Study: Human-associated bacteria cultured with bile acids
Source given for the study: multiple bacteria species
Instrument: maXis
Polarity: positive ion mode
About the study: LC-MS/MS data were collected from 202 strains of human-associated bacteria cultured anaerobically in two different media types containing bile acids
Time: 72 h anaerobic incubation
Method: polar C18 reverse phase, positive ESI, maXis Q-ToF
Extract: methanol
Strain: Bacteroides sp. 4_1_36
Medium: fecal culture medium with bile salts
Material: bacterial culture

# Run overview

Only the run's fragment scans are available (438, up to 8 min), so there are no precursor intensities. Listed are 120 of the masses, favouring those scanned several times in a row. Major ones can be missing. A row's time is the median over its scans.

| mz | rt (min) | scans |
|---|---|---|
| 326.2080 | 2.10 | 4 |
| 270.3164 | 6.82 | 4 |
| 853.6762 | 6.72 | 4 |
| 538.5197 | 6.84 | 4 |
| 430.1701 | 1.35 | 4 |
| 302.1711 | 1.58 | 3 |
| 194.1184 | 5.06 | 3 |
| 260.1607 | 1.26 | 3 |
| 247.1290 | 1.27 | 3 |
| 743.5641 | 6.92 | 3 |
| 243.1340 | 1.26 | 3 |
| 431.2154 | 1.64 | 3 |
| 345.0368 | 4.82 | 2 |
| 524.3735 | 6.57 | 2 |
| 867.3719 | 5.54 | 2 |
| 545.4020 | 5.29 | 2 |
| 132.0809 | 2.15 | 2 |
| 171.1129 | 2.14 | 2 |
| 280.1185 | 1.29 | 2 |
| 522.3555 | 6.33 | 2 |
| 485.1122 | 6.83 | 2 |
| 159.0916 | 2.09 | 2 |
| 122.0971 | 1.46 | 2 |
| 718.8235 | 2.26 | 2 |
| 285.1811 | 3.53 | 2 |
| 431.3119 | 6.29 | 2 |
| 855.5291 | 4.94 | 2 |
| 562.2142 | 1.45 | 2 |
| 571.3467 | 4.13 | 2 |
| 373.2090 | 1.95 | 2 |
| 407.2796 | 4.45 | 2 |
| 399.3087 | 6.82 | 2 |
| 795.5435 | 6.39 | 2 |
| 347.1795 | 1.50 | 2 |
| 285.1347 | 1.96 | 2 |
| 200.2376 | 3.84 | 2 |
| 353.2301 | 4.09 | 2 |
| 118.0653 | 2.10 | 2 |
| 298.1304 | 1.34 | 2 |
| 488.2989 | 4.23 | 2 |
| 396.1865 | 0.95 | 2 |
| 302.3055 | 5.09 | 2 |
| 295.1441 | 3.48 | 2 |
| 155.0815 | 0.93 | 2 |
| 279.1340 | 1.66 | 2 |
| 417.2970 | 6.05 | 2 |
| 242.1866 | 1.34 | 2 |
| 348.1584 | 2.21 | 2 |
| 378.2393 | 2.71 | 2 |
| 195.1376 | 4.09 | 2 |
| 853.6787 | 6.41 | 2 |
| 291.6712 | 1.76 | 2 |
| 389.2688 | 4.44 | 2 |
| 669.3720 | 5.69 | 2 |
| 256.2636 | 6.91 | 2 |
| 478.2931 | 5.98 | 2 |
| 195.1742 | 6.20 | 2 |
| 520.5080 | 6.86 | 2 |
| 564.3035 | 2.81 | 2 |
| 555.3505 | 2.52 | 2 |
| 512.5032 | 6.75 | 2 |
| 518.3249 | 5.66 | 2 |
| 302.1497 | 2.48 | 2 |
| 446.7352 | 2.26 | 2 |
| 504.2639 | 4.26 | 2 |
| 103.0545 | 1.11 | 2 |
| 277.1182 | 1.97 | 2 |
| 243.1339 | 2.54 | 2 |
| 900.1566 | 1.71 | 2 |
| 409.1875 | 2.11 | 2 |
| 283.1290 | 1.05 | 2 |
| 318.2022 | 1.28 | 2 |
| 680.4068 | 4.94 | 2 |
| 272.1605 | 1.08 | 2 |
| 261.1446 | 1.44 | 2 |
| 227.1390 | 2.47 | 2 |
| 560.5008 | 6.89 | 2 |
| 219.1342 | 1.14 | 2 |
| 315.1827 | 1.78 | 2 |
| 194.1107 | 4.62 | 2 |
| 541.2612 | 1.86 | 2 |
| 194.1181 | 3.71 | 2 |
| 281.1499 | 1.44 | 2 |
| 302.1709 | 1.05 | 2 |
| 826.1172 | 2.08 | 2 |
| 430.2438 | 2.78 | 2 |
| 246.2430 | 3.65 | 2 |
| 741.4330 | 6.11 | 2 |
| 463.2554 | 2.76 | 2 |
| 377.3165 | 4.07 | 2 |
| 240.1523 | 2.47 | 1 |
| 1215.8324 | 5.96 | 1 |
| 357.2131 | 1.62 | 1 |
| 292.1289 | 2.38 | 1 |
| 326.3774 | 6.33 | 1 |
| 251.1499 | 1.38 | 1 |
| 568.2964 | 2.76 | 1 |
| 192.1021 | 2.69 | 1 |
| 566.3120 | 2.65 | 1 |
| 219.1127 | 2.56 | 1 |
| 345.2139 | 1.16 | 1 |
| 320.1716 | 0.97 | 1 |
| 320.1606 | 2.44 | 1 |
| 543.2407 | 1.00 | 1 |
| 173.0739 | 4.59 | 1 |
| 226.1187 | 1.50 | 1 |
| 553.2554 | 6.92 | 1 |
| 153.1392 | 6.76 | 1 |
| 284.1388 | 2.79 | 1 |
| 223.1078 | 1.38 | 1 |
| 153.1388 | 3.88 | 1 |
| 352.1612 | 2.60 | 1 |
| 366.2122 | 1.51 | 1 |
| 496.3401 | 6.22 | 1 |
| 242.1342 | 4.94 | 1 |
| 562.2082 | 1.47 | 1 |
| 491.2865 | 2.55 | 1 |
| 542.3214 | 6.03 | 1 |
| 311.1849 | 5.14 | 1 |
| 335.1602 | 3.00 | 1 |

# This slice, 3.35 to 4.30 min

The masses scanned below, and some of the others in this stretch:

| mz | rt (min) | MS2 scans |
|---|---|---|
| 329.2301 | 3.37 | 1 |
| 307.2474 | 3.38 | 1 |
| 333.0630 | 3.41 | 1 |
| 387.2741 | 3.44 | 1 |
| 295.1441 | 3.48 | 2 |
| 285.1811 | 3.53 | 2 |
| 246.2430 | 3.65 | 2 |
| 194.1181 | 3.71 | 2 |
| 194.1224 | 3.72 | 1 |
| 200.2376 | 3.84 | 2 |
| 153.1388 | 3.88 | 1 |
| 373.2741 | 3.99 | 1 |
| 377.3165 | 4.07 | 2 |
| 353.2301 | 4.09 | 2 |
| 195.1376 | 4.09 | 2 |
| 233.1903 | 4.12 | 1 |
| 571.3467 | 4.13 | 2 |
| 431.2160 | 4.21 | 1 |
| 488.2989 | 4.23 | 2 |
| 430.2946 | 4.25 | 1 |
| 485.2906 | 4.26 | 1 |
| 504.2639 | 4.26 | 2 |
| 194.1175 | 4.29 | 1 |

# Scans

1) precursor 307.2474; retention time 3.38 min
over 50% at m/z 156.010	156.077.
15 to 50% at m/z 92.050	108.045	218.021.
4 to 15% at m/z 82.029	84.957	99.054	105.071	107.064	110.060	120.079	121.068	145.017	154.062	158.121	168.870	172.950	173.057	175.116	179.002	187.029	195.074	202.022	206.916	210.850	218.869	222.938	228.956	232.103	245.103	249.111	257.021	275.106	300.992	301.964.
Small ions: 110.060 C6H8NO+, 92.050 C6H6N+, 82.029 C4H4NO+.

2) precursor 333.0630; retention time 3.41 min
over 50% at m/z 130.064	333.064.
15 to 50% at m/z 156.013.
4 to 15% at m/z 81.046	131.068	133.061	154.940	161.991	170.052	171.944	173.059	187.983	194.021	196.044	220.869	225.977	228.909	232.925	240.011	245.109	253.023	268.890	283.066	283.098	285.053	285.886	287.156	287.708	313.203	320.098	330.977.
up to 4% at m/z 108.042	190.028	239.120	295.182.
Tentatively Sulfadimethoxine, COc1cc(NS(=O)(=O)c2ccc(N)cc2)nc(OC)n1 (C12H14N4O4S, [M+Na]+). Likely class: Benzene and substituted derivatives. Another ion of the same compound would help confirm this.
Annotated peaks:
108.042 = C4H7NNaO+
130.064 = C9H8N+
133.061 = C4H9N2O3+
154.940 = C3NaO4S+ (C9H14N4 lost)
161.991 = C4HN3NaO3+ (C8H13NOS lost)
170.052 = C4H9N3NaO3+ (C8H5NOS lost)
190.028 = C5H8N3O3S+ (C7H6NNaO lost)
225.977 = C4H3N4NaO4S+•
333.064 = C12H14N4NaO4S+ precursor

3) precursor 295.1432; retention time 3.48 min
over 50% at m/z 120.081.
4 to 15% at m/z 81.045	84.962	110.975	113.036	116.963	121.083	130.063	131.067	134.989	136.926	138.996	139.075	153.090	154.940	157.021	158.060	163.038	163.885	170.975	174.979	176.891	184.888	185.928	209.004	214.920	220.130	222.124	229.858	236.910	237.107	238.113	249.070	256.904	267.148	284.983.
C18H19N2O2+; most likely C18H18N2O2 as [M+H]+. No structure assigned. A better scan would help confirm this.
Annotated peaks:
81.045 = C4H5N2+
120.081 = C8H10N+ (C10H9NO2 lost)
139.075 = C8H11O2+ (C10H8N2 lost)
153.090 = C9H13O2+ (C9H6N2 lost)
158.060 = C10H8NO+ (C8H11NO lost)
267.148 = C17H19N2O+ (CO lost)

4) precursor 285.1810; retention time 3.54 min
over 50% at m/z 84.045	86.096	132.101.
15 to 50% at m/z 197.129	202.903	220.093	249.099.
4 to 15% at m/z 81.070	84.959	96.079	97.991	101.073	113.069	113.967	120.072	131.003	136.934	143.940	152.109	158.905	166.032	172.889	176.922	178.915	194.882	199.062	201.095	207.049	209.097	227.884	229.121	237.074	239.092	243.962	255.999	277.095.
Best ion formula, uncertain: C14H25N2O4+. Likely class: Carboxylic acids and derivatives.
Annotated peaks:
81.070 = C6H9+
84.045 = C4H6NO+
86.096 = C5H12N+ (C9H13NO4 lost)
132.101 = C6H14NO2+ (C8H11NO2 lost)
197.129 = C10H17N2O2+ (C4H8O2 lost)

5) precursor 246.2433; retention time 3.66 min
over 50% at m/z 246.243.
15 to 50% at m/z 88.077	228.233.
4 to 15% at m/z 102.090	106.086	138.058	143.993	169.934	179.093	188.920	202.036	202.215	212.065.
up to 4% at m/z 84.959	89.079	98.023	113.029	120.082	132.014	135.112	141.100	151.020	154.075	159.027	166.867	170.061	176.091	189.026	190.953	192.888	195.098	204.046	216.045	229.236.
Best ion formula, uncertain: C14H32NO2+.

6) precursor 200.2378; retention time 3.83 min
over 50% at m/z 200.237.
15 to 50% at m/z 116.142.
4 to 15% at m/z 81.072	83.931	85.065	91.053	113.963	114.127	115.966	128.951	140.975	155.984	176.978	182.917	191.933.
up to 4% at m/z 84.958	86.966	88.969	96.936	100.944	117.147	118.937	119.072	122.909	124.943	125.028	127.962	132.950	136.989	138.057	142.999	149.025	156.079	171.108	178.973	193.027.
Best ion formula, uncertain: C13H30N+.

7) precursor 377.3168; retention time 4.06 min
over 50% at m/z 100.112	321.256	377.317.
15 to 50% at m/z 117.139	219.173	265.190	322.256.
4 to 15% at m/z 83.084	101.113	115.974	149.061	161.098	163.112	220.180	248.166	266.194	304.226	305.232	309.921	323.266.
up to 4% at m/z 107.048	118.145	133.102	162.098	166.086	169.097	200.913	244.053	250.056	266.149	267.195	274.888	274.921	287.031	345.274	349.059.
Ion formula C23H41N2O2+; adduct and structure open. A better scan would help confirm this.

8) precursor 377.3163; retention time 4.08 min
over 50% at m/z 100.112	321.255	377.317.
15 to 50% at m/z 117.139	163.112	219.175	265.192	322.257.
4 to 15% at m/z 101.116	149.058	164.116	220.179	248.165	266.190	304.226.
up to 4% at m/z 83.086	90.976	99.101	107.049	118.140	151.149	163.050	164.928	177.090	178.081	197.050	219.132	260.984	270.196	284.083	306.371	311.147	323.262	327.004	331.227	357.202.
Ion formula C23H41N2O2+; adduct and structure open.
Annotated peaks:
100.112 = C6H14N+
117.139 = C6H17N2+
163.112 = C11H15O+
219.175 = C15H23O+ (C8H18N2O lost)
248.165 = C15H22NO2+ (C8H19N lost)
304.226 = C19H30NO2+ (C4H11N lost)
377.317 = C23H41N2O2+ precursor

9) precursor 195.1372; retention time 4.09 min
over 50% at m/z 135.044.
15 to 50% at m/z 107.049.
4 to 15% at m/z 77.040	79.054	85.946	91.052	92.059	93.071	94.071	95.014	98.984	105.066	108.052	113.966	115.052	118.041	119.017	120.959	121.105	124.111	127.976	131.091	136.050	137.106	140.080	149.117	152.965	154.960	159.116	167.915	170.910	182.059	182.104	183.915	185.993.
Ion formula C12H19O2+; adduct and structure open. A better scan would help confirm this. Much of the strong signal is not assigned to this ion.

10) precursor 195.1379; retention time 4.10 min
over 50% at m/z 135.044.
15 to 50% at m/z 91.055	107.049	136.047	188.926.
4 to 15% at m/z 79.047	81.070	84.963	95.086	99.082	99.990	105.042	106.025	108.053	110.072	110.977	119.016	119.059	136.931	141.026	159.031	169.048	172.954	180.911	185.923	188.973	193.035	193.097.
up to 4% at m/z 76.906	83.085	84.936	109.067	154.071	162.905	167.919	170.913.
Best ion formula, uncertain: C12H19O2+. Much of the strong signal is not assigned to this ion.

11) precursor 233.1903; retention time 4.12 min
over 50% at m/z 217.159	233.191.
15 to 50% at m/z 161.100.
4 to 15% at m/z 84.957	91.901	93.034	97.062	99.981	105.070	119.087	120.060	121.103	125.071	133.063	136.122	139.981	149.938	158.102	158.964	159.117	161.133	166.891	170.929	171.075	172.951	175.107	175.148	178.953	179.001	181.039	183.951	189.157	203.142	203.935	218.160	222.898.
Best ion formula, uncertain: C16H25O+.

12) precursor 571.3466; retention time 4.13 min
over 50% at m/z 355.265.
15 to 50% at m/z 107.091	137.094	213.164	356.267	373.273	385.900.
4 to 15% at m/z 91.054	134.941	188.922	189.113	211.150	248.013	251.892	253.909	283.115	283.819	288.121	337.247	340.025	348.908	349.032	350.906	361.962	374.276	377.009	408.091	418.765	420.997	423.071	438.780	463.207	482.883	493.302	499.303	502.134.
Best ion formula, uncertain: C30H51O10+. Much of the strong signal is not assigned to this ion.

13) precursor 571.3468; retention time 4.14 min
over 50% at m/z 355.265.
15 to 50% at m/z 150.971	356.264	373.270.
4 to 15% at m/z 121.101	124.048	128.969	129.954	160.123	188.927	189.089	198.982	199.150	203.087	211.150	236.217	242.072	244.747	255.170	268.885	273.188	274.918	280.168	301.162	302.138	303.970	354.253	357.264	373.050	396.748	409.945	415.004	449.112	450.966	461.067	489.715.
Ion formula C30H51O10+; adduct and structure open. A better scan would help confirm this. Much of the strong signal is not assigned to this ion.

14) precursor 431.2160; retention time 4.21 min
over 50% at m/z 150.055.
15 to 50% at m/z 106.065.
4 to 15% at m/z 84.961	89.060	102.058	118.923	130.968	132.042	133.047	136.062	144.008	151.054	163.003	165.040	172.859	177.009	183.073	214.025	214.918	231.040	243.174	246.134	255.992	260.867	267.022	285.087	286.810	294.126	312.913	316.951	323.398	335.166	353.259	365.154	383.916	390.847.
Best ion formula, uncertain: C23H31N2O6+. A better scan would help confirm this.
Annotated peaks:
106.065 = C7H8N+
150.055 = C8H8NO2+
151.054 = C12H7+
165.040 = C5H9O6+
231.040 = C11H7N2O4+
243.174 = C17H23O+ (C6H8N2O5 lost)
246.134 = C11H20NO5+ (C12H11NO lost)
285.087 = C15H13N2O4+ (C8H18O2 lost)

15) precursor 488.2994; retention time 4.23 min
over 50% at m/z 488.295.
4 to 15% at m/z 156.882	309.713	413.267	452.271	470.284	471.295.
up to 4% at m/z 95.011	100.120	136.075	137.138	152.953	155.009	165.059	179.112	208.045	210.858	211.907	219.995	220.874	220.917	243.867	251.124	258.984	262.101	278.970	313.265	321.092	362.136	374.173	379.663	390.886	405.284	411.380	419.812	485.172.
Best ion formula, uncertain: C26H43NNaO6+.

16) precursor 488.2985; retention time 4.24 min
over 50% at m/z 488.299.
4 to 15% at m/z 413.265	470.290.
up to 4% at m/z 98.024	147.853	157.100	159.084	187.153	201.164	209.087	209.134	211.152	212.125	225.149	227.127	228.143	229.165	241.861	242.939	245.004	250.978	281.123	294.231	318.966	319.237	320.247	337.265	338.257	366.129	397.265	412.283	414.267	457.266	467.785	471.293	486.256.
Ion formula C26H43NNaO6+; adduct and structure open.

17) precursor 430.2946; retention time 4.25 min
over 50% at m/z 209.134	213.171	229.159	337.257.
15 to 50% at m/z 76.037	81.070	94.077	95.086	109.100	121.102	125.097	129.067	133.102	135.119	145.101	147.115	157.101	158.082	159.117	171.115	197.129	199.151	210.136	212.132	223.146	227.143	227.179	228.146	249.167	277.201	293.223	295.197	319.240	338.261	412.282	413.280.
Ion formula C26H40NO4+; adduct and structure open.

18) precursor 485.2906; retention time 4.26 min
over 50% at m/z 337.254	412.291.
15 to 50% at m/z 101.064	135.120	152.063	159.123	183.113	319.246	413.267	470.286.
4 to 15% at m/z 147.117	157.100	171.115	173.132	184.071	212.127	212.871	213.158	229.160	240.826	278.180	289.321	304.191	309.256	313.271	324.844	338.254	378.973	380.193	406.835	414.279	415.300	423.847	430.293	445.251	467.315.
Small ions: 173.132 C13H17+, 159.123 C6H15N4O+, 147.117 C11H15+.

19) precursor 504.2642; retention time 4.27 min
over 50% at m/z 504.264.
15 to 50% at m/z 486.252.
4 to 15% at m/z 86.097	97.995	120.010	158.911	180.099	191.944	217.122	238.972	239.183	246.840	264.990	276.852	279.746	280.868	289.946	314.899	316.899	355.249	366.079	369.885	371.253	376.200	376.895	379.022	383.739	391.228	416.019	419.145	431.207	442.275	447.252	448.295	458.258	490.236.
Precursor loses H2O to 486.252, CH2O2 to 458.258.

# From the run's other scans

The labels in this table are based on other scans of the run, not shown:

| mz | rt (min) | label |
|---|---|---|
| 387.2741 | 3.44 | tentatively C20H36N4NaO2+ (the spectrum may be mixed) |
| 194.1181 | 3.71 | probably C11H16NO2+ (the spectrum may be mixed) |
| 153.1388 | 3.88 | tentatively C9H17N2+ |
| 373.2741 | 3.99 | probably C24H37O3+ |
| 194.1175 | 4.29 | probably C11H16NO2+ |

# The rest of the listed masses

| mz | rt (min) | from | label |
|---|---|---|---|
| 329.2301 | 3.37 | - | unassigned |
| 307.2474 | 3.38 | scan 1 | unassigned |
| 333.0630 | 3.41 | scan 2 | tentatively Sulfadimethoxine, C12H14N4O4S [M+Na]+, often an added standard |
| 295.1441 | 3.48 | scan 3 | probably C18H18N2O2 [M+H]+ |
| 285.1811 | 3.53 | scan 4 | tentatively C14H25N2O4+ |
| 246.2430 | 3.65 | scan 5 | tentatively C14H32NO2+ |
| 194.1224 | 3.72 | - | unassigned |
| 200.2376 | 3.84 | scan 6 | tentatively C13H30N+ |
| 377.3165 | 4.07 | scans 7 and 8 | probably C23H41N2O2+ |
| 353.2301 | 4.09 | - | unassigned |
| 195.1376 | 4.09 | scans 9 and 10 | probably C12H19O2+ (the spectrum may be mixed) |
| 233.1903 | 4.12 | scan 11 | tentatively C16H25O+ |
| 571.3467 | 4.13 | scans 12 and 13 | tentatively C30H51O10+ (the spectrum may be mixed) |
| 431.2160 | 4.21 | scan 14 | tentatively C23H31N2O6+ |
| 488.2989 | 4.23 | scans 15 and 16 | tentatively C26H43NNaO6+ |
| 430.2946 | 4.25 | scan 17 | probably C26H40NO4+ |
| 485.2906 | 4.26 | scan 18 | unassigned |
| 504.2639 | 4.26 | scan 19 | unassigned |